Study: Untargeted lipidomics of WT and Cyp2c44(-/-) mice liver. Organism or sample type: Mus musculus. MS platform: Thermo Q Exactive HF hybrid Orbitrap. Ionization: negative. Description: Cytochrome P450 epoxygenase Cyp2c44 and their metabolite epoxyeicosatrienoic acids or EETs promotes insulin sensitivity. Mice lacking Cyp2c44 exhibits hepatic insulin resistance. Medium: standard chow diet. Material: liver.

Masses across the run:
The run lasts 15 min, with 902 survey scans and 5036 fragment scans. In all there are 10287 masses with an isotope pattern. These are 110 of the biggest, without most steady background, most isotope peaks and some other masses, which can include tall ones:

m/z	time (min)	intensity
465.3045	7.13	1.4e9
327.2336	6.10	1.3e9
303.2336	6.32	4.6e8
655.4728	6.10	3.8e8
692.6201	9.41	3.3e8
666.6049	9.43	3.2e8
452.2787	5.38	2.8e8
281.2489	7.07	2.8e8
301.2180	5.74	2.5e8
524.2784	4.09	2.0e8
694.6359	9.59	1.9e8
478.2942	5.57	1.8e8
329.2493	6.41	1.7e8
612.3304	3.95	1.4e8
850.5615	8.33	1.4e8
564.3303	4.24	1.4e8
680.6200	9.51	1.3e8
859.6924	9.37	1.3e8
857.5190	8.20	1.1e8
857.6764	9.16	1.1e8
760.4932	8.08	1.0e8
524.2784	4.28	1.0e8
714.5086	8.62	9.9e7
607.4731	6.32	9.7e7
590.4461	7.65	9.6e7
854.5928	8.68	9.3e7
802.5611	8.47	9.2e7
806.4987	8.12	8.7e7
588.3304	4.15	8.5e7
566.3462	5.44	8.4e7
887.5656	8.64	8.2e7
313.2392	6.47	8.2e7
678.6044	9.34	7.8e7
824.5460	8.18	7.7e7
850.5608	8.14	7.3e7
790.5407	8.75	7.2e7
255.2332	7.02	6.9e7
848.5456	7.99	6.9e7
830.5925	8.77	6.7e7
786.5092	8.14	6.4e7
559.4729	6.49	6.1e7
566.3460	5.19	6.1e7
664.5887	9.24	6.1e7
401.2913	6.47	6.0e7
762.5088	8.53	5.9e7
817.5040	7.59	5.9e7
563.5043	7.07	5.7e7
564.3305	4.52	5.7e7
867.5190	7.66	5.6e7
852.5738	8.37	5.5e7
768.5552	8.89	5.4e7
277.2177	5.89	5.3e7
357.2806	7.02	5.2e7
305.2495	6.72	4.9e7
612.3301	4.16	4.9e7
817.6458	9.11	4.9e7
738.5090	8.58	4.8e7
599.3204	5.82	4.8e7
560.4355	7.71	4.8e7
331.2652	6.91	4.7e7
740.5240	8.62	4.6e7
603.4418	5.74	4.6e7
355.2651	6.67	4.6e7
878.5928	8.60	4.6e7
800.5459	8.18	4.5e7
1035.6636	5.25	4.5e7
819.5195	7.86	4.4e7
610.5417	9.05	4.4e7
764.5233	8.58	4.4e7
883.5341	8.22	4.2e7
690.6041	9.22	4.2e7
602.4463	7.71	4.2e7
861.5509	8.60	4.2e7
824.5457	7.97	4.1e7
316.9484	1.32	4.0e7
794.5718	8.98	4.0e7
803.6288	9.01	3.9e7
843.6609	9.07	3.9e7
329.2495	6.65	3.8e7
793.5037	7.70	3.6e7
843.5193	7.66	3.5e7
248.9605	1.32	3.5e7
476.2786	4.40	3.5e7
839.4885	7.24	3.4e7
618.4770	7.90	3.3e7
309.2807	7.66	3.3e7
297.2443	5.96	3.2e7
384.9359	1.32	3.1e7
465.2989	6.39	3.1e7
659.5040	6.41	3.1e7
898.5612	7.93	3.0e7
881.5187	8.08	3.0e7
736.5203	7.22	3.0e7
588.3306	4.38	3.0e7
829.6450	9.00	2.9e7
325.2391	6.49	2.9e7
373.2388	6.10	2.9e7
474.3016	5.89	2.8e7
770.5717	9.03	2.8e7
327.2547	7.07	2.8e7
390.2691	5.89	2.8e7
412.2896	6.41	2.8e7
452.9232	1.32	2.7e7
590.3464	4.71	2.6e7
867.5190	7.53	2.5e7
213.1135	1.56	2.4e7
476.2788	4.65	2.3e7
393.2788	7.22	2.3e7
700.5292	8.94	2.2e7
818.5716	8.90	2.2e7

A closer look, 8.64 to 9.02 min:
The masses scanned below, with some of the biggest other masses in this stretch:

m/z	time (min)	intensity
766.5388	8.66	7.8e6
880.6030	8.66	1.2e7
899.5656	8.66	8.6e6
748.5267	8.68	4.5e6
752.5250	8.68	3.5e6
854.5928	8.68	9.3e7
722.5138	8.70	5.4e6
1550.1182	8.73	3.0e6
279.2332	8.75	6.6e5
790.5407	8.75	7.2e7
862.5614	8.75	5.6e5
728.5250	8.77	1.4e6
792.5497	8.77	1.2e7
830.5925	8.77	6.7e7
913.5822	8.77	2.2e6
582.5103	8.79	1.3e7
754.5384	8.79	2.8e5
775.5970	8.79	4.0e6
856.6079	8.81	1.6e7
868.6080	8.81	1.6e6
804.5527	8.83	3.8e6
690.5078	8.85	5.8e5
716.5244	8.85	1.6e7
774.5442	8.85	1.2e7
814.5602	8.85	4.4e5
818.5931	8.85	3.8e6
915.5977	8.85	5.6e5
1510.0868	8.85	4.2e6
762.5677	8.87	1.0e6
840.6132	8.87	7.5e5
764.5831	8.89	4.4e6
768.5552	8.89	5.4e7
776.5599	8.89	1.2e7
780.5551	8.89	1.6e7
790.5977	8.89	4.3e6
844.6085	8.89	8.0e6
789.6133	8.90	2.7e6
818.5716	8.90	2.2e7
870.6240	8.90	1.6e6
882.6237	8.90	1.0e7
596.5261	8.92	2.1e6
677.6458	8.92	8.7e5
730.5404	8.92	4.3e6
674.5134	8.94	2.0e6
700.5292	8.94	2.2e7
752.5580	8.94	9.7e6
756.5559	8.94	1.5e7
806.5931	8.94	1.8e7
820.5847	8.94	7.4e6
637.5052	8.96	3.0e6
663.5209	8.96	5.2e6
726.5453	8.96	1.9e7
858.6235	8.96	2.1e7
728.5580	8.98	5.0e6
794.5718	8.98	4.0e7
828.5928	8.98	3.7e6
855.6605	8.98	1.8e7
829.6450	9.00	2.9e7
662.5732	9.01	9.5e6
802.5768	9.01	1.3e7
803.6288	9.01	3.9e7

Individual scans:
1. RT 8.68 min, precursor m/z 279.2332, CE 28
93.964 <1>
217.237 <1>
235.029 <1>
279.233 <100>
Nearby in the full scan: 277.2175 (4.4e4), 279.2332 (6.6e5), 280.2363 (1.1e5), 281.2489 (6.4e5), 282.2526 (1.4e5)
Tentative composition C18H31O2-. May be an in-source fragment.

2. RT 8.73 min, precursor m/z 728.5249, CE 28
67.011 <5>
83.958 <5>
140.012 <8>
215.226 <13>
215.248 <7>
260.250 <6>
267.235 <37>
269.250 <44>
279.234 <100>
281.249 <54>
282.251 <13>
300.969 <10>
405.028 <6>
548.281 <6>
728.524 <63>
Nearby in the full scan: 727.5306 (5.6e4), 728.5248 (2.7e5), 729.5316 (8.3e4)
phosphatidylethanolamine; PE 35:2; C40H76NO8P; [M-H]-.
Peaks:
728.524 C40H75NO8P- precursor
281.249 C18H33O2-
279.234 C18H31O2-
269.250 C17H33O2-
140.012 C2H7NO4P-

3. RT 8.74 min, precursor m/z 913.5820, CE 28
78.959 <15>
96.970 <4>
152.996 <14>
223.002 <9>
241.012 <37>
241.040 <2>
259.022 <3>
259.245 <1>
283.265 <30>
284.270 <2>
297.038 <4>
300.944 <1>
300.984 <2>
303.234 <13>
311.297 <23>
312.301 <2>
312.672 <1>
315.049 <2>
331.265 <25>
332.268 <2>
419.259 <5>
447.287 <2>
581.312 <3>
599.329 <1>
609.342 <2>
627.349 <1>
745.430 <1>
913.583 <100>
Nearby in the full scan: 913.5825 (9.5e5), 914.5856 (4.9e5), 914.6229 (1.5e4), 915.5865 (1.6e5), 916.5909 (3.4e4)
Fragments are those of a phosphatidylinositol. Mass fits PI 40:4, C49H87O13P, as [M-H]-.
Peaks:
913.583 C49H86O13P- precursor
609.342 C29H54O11P-
581.312 C27H50O11P-
447.287 C23H44O6P-
331.265 C22H35O2-
315.049 C9H16O10P-
311.297 C20H39O2-
303.234 C20H31O2-
297.038 C9H14O9P-
283.265 C18H35O2-
259.022 C6H12O9P-
241.012 C6H10O8P-
223.002 C6H8O7P-
152.996 C3H6O5P-
96.970 H2O4P-
78.959 O3P-

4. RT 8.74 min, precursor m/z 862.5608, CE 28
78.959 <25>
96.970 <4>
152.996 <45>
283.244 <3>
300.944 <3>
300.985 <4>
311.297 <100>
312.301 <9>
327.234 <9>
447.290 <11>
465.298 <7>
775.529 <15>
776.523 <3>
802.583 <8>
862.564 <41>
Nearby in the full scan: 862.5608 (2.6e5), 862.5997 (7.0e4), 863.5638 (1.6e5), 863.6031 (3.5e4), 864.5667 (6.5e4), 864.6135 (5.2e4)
PS 20:0_22:6, C48H82NO10P, [M-H]-; phosphatidylserine by its class-specific fragments.
Peaks:
862.564 C48H81NO10P- precursor
775.529 C45H76O8P- (loss of C3H5NO2)
465.298 C23H46O7P-
327.234 C22H31O2-
311.297 C20H39O2-
152.996 C3H6O5P-
78.959 O3P-

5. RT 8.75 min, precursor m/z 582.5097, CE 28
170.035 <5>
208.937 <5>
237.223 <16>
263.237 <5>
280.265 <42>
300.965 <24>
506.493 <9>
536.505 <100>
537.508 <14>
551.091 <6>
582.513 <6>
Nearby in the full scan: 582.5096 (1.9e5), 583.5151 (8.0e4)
Composition C35H68NO5-; not identified further.
Peaks:
582.513 C35H68NO5- precursor
536.505 C34H66NO3- (loss of CH2O2)
506.493 C33H64NO2- (loss of C2H4O3)
280.265 C18H34NO-
237.223 C16H29O-

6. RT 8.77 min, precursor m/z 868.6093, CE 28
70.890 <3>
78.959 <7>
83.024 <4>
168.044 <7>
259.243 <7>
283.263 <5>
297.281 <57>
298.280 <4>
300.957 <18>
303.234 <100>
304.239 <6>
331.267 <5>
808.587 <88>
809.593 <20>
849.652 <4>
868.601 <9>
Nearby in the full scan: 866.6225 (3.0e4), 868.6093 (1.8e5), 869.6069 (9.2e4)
[M+HCOO]- of PC 19:0_20:4, C47H86NO8P (rule-based lipid annotation). Chain lengths come from the fragments; sn-positions and double-bond positions are open.
Peaks:
868.601 C48H87NO10P- precursor
808.587 C46H83NO8P- (loss of C2H4O2)
303.234 C20H31O2-
297.281 C19H37O2-
259.243 C19H31-
168.044 C4H11NO4P-
78.959 O3P-

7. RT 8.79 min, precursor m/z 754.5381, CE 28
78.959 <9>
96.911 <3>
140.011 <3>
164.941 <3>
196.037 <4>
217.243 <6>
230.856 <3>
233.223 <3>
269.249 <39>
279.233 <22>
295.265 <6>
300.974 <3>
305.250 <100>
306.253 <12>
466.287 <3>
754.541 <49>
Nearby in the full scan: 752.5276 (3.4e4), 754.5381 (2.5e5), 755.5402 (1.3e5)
Fragments are those of a phosphatidylethanolamine. Mass fits PE 17:0_20:3, C42H78NO8P, as [M-H]-.
Peaks:
754.541 C42H77NO8P- precursor
305.250 C20H33O2-
295.265 C19H35O2-
279.233 C18H31O2-
269.249 C17H33O2-
196.037 C5H11NO5P-
78.959 O3P-

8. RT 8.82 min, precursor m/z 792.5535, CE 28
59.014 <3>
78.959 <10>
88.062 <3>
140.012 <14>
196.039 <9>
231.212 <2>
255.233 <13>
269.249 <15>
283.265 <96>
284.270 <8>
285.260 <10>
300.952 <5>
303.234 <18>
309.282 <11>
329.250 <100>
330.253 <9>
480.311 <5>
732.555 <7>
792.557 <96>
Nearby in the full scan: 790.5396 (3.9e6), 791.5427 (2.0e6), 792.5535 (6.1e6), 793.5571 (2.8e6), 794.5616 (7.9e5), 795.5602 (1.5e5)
Fragments are those of a phosphatidylethanolamine. Mass fits PE 18:0_22:5, C45H80NO8P, as [M-H]-.
Peaks:
792.557 C45H79NO8P- precursor
480.311 C23H47NO7P-
329.250 C22H33O2-
303.234 C20H31O2-
285.260 C21H33-
283.265 C18H35O2-
269.249 C17H33O2-
255.233 C16H31O2-
196.039 C5H11NO5P-
140.012 C2H7NO4P-
78.959 O3P-

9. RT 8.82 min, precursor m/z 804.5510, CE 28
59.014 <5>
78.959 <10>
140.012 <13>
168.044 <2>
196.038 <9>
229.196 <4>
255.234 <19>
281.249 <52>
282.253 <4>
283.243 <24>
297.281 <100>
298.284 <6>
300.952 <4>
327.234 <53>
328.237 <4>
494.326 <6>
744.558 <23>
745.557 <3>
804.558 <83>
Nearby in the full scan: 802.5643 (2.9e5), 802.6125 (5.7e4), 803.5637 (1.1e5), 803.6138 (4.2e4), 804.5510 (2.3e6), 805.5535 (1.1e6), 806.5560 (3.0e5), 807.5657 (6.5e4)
C46H79NO8P-; most likely C46H80NO8P as [M-H]-. No structure assigned.
Peaks:
804.558 C46H79NO8P- precursor
494.326 C24H49NO7P-
327.234 C22H31O2-
297.281 C19H37O2-
283.243 C21H31-
281.249 C18H33O2-
255.234 C16H31O2-
196.038 C5H11NO5P-
140.012 C2H7NO4P-
78.959 O3P-
59.014 C2H3O2-

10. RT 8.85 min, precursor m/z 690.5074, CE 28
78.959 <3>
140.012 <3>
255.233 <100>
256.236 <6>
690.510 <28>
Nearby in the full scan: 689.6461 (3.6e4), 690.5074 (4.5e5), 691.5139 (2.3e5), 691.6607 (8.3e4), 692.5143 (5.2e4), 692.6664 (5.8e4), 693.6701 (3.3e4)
phosphatidylethanolamine; PE 16:0_16:0; C37H74NO8P; [M-H]-.
Peaks:
690.510 C37H73NO8P- precursor
255.233 C16H31O2-

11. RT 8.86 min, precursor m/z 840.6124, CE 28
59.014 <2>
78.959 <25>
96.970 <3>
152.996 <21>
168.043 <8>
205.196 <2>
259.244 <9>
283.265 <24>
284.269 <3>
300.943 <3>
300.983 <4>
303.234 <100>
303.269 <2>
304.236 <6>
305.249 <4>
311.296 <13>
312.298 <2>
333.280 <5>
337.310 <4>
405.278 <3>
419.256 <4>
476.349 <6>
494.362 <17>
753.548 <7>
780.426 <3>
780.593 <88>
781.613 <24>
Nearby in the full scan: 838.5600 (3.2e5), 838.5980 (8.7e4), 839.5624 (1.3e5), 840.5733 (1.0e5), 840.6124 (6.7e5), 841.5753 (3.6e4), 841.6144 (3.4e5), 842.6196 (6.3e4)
Composition C47H87NO9P-; not identified further.
Peaks:
781.613 C46H86O7P- (loss of CHNO2)
780.593 C45H83NO7P- (loss of C2H4O2)
494.362 C25H53NO6P-
333.280 C22H37O2-
311.296 C20H39O2-
303.234 C20H31O2-
283.265 C18H35O2-
259.244 C19H31-
168.043 C4H11NO4P-
152.996 C3H6O5P-
78.959 O3P-

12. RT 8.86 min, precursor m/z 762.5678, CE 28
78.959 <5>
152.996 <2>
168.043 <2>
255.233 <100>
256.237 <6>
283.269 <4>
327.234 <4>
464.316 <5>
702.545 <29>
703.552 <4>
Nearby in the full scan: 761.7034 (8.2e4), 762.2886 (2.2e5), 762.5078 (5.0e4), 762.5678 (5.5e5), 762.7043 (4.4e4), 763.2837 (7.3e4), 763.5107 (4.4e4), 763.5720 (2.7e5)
C41H81NO9P-; most likely C40H80NO7P as [M+HCOO]-. No structure assigned.
Peaks:
702.545 C39H77NO7P- (loss of C2H4O2)
464.316 C23H47NO6P-
255.233 C16H31O2-
78.959 O3P-

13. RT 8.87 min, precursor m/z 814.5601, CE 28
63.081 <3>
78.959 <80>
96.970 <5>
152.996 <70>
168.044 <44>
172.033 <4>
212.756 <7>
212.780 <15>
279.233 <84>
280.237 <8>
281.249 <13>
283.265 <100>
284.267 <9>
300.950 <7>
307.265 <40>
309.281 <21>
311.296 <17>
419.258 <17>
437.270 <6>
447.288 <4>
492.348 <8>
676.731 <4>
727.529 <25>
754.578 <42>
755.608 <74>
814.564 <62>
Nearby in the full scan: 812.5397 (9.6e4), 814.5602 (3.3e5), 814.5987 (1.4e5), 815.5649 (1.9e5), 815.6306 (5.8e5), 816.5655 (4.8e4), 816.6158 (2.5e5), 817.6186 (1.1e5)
Lipid: PS 38:2 (C44H82NO10P, [M-H]-).
Peaks:
814.564 C44H81NO10P- precursor
727.529 C41H76O8P- (loss of C3H5NO2)
492.348 C25H51NO6P-
437.270 C28H37O4-
311.296 C20H39O2-
309.281 C20H37O2-
307.265 C20H35O2-
283.265 C18H35O2-
281.249 C18H33O2-
279.233 C18H31O2-
168.044 C4H11NO4P-
152.996 C3H6O5P-
96.970 H2O4P-
78.959 O3P-

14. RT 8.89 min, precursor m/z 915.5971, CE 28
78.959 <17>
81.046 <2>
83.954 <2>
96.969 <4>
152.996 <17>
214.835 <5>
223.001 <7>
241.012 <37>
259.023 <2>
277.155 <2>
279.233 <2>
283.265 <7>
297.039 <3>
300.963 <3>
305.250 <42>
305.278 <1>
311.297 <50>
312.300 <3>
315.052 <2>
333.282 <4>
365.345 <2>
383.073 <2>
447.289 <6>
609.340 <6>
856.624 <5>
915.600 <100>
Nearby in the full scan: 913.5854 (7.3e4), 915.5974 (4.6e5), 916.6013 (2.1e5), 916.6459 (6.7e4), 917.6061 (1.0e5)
[M-H]- of PI 20:0_20:3, C49H89O13P (rule-based lipid annotation).
Peaks:
915.600 C49H88O13P- precursor
609.340 C29H54O11P-
447.289 C23H44O6P-
333.282 C22H37O2-
315.052 C16H11O7-
311.297 C20H39O2-
305.250 C20H33O2-
297.039 C9H14O9P-
283.265 C18H35O2-
279.233 C18H31O2-
259.023 C6H12O9P-
241.012 C6H10O8P-
152.996 C3H6O5P-
96.969 H2O4P-
78.959 O3P-

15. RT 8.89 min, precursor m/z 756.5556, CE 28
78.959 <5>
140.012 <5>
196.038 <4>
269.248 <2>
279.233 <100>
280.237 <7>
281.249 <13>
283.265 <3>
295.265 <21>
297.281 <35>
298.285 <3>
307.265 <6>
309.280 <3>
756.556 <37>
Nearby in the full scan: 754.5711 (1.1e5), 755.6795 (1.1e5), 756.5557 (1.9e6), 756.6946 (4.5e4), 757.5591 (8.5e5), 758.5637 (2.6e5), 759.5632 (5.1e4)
phosphatidylethanolamine; PE 37:2; C42H80NO8P; [M-H]-.
Peaks:
756.556 C42H79NO8P- precursor
307.265 C20H35O2-
297.281 C19H37O2-
295.265 C19H35O2-
281.249 C18H33O2-
279.233 C18H31O2-
140.012 C2H7NO4P-
78.959 O3P-

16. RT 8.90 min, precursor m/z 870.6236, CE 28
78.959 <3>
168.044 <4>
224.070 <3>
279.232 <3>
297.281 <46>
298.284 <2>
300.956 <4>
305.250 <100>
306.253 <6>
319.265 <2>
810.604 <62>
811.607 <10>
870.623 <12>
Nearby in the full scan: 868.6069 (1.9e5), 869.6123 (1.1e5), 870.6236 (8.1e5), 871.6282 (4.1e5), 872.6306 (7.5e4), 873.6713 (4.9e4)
PC 19:0_20:3, C47H88NO8P, [M+HCOO]-; phosphatidylcholine by its class-specific fragments.
Peaks:
870.623 C48H89NO10P- precursor
810.604 C46H85NO8P- (loss of C2H4O2)
305.250 C20H33O2-
297.281 C19H37O2-
168.044 C4H11NO4P-

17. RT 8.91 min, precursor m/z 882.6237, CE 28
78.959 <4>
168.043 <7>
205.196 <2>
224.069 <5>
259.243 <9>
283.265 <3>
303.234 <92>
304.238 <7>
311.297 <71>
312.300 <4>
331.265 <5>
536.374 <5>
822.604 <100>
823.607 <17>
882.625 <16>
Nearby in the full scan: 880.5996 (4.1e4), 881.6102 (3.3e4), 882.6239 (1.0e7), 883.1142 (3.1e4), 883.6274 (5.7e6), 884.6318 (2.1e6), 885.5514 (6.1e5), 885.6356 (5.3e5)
PC 20:0_20:4, C48H88NO8P, [M+HCOO]-; phosphatidylcholine by its class-specific fragments.
Peaks:
882.625 C49H89NO10P- precursor
822.604 C47H85NO8P- (loss of C2H4O2)
536.374 C27H55NO7P-
331.265 C22H35O2-
311.297 C20H39O2-
303.234 C20H31O2-
259.243 C19H31-
224.069 C7H15NO5P-
168.043 C4H11NO4P-
78.959 O3P-

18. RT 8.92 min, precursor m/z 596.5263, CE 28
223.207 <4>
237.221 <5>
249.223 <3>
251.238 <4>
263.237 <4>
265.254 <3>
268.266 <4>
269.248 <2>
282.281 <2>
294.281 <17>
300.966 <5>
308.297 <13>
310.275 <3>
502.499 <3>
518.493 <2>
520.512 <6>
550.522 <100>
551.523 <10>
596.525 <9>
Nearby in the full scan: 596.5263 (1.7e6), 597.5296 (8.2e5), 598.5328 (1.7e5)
Tentative: Cer 35:1;O2 (C35H69NO3, [M+HCOO]-).
Peaks:
596.525 C36H70NO5- precursor
550.522 C35H68NO3- (loss of CH2O2)
520.512 C34H66NO2- (loss of C2H4O3)
502.499 C34H64NO- (loss of C2H6O4)
310.275 C19H36NO2-
294.281 C19H36NO-
268.266 C17H34NO-
263.237 C18H31O-
251.238 C17H31O-

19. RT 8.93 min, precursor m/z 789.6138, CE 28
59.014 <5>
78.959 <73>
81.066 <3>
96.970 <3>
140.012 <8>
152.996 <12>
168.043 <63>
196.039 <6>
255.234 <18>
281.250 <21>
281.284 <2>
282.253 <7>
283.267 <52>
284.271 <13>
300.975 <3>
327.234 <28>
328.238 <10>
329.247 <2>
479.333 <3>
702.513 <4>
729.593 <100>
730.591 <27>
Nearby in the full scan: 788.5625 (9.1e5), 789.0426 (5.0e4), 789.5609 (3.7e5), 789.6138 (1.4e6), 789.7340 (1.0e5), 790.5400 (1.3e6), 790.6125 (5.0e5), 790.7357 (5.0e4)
SM 37:1;O2, C42H85N2O6P, [M+HCOO]-; sphingomyelin by its class-specific fragments.
Peaks:
729.593 C41H82N2O6P- (loss of C2H4O2)
327.234 C22H31O2-
281.250 C18H33O2-
255.234 C16H31O2-
196.039 C5H11NO5P-
168.043 C4H11NO4P-
152.996 C3H6O5P-
140.012 C2H7NO4P-
78.959 O3P-
59.014 C2H3O2-

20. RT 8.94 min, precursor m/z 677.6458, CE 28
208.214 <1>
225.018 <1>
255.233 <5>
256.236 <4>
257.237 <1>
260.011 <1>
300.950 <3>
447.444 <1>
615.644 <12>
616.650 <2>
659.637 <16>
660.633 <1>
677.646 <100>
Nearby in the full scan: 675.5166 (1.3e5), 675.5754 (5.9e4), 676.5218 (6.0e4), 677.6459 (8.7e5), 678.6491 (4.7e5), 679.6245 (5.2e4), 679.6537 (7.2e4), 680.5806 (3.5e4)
C44H85O4-; most likely C44H86O4 as [M-H]-. No structure assigned.
Candidates for C44H86O4 [M-H]-, with the chance of each:
0.18 tetratetracontanedioic acid, O=C(O)CCCCCCCCCCCCCCCCCCCCCCCCCCCCCCCCCCCCCCCCCCC(=O)O
0.08 2,2-bis(16-methylheptadecyl)octanedioic acid, CC(C)CCCCCCCCCCCCCCCC(CCCCCCCCCCCCCCCC(C)C)(CCCCCC(=O)O)C(=O)O
0.04 14,15-dioctyloctacosanedioic acid, CCCCCCCCC(CCCCCCCCCCCCC(=O)O)C(CCCCCCCC)CCCCCCCCCCCCC(=O)O
0.70 something else
Peaks:
677.646 C44H85O4- precursor
659.637 C44H83O3- (loss of H2O)
615.644 C43H83O- (loss of CH2O3)
255.233 C16H31O2-

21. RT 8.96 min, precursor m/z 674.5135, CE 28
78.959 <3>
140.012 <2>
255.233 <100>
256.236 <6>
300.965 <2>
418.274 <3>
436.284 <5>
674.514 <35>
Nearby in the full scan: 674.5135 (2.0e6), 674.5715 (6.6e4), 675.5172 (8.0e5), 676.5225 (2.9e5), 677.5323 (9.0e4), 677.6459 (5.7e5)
C37H73NO7P-; most likely C37H74NO7P as [M-H]-. No structure assigned.
Peaks:
674.514 C37H73NO7P- precursor
436.284 C21H43NO6P-
255.233 C16H31O2-

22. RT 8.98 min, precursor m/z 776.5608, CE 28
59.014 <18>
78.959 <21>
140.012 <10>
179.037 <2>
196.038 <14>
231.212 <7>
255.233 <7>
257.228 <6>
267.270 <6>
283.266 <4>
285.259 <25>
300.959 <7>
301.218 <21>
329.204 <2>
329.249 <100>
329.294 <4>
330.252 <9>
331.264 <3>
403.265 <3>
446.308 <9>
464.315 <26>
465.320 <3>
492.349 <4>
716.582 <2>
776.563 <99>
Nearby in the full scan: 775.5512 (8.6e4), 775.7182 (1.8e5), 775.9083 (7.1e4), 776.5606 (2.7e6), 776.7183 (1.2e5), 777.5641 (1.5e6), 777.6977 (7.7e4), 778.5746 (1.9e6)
C45H79NO7P-; most likely C45H80NO7P as [M-H]-. No structure assigned.
Peaks:
776.563 C45H79NO7P- precursor
492.349 C25H51NO6P-
464.315 C23H47NO6P-
329.249 C22H33O2-
301.218 C20H29O2-
285.259 C21H33-
267.270 C18H35O-
257.228 C19H29-
255.233 C16H31O2-
231.212 C17H27-
196.038 C5H11NO5P-
140.012 C2H7NO4P-
78.959 O3P-
59.014 C2H3O2-

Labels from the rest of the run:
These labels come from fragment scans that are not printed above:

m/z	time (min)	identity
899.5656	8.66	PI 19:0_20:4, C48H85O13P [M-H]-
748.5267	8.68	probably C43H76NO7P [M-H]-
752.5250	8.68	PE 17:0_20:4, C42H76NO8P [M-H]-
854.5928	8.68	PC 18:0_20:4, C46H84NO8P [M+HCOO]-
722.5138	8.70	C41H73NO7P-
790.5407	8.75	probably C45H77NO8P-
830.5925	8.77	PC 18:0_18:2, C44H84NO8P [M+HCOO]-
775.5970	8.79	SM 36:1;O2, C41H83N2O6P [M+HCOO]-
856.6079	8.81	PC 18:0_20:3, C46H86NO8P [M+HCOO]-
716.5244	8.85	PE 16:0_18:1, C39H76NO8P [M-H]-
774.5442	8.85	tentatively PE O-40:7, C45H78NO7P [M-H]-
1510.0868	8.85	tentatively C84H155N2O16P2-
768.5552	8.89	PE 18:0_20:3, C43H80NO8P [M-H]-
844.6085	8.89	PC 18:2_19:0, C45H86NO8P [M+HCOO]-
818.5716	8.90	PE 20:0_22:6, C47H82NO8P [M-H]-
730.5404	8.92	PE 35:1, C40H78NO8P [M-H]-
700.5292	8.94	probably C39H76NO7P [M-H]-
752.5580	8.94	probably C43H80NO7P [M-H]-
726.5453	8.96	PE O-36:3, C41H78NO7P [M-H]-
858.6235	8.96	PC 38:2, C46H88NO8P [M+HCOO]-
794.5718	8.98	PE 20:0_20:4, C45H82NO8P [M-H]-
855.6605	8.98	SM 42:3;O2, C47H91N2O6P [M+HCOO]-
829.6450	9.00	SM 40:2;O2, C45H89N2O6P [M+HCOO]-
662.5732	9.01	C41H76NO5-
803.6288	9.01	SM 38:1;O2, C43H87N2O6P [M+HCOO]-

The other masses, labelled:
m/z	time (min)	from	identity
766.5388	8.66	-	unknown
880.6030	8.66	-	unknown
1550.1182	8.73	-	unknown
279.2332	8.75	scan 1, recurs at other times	tentatively C18H31O2- (perhaps background, or a peak's tail)
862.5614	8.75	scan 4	PS 20:0_22:6, C48H82NO10P [M-H]-
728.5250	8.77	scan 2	PE 35:2, C40H76NO8P [M-H]-
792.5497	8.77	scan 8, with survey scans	probably an isotope peak of 790.5407, and not the ion that its scan alone suggests
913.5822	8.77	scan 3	PI 40:4, C49H87O13P [M-H]-
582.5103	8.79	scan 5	C35H68NO5-
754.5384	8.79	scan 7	PE 17:0_20:3, C42H78NO8P [M-H]-
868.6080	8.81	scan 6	PC 19:0_20:4, C47H86NO8P [M+HCOO]-
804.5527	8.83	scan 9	probably C46H80NO8P [M-H]-
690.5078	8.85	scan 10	PE 16:0_16:0, C37H74NO8P [M-H]-
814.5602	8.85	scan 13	PS 38:2, C44H82NO10P [M-H]-
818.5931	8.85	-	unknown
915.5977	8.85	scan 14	PI 20:0_20:3, C49H89O13P [M-H]-
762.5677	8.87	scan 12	probably C40H80NO7P [M+HCOO]-
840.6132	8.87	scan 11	C47H87NO9P-
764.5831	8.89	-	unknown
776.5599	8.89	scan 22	probably C45H80NO7P [M-H]-
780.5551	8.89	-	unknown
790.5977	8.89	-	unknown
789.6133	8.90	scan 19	SM 37:1;O2, C42H85N2O6P [M+HCOO]-
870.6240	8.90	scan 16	PC 19:0_20:3, C47H88NO8P [M+HCOO]-
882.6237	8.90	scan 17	PC 20:0_20:4, C48H88NO8P [M+HCOO]-
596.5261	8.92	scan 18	tentatively Cer 35:1;O2 or an isomer, C35H69NO3 [M+HCOO]-
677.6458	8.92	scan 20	probably C44H86O4 [M-H]-
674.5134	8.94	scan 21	probably C37H74NO7P [M-H]-
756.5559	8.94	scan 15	PE 37:2, C42H80NO8P [M-H]-
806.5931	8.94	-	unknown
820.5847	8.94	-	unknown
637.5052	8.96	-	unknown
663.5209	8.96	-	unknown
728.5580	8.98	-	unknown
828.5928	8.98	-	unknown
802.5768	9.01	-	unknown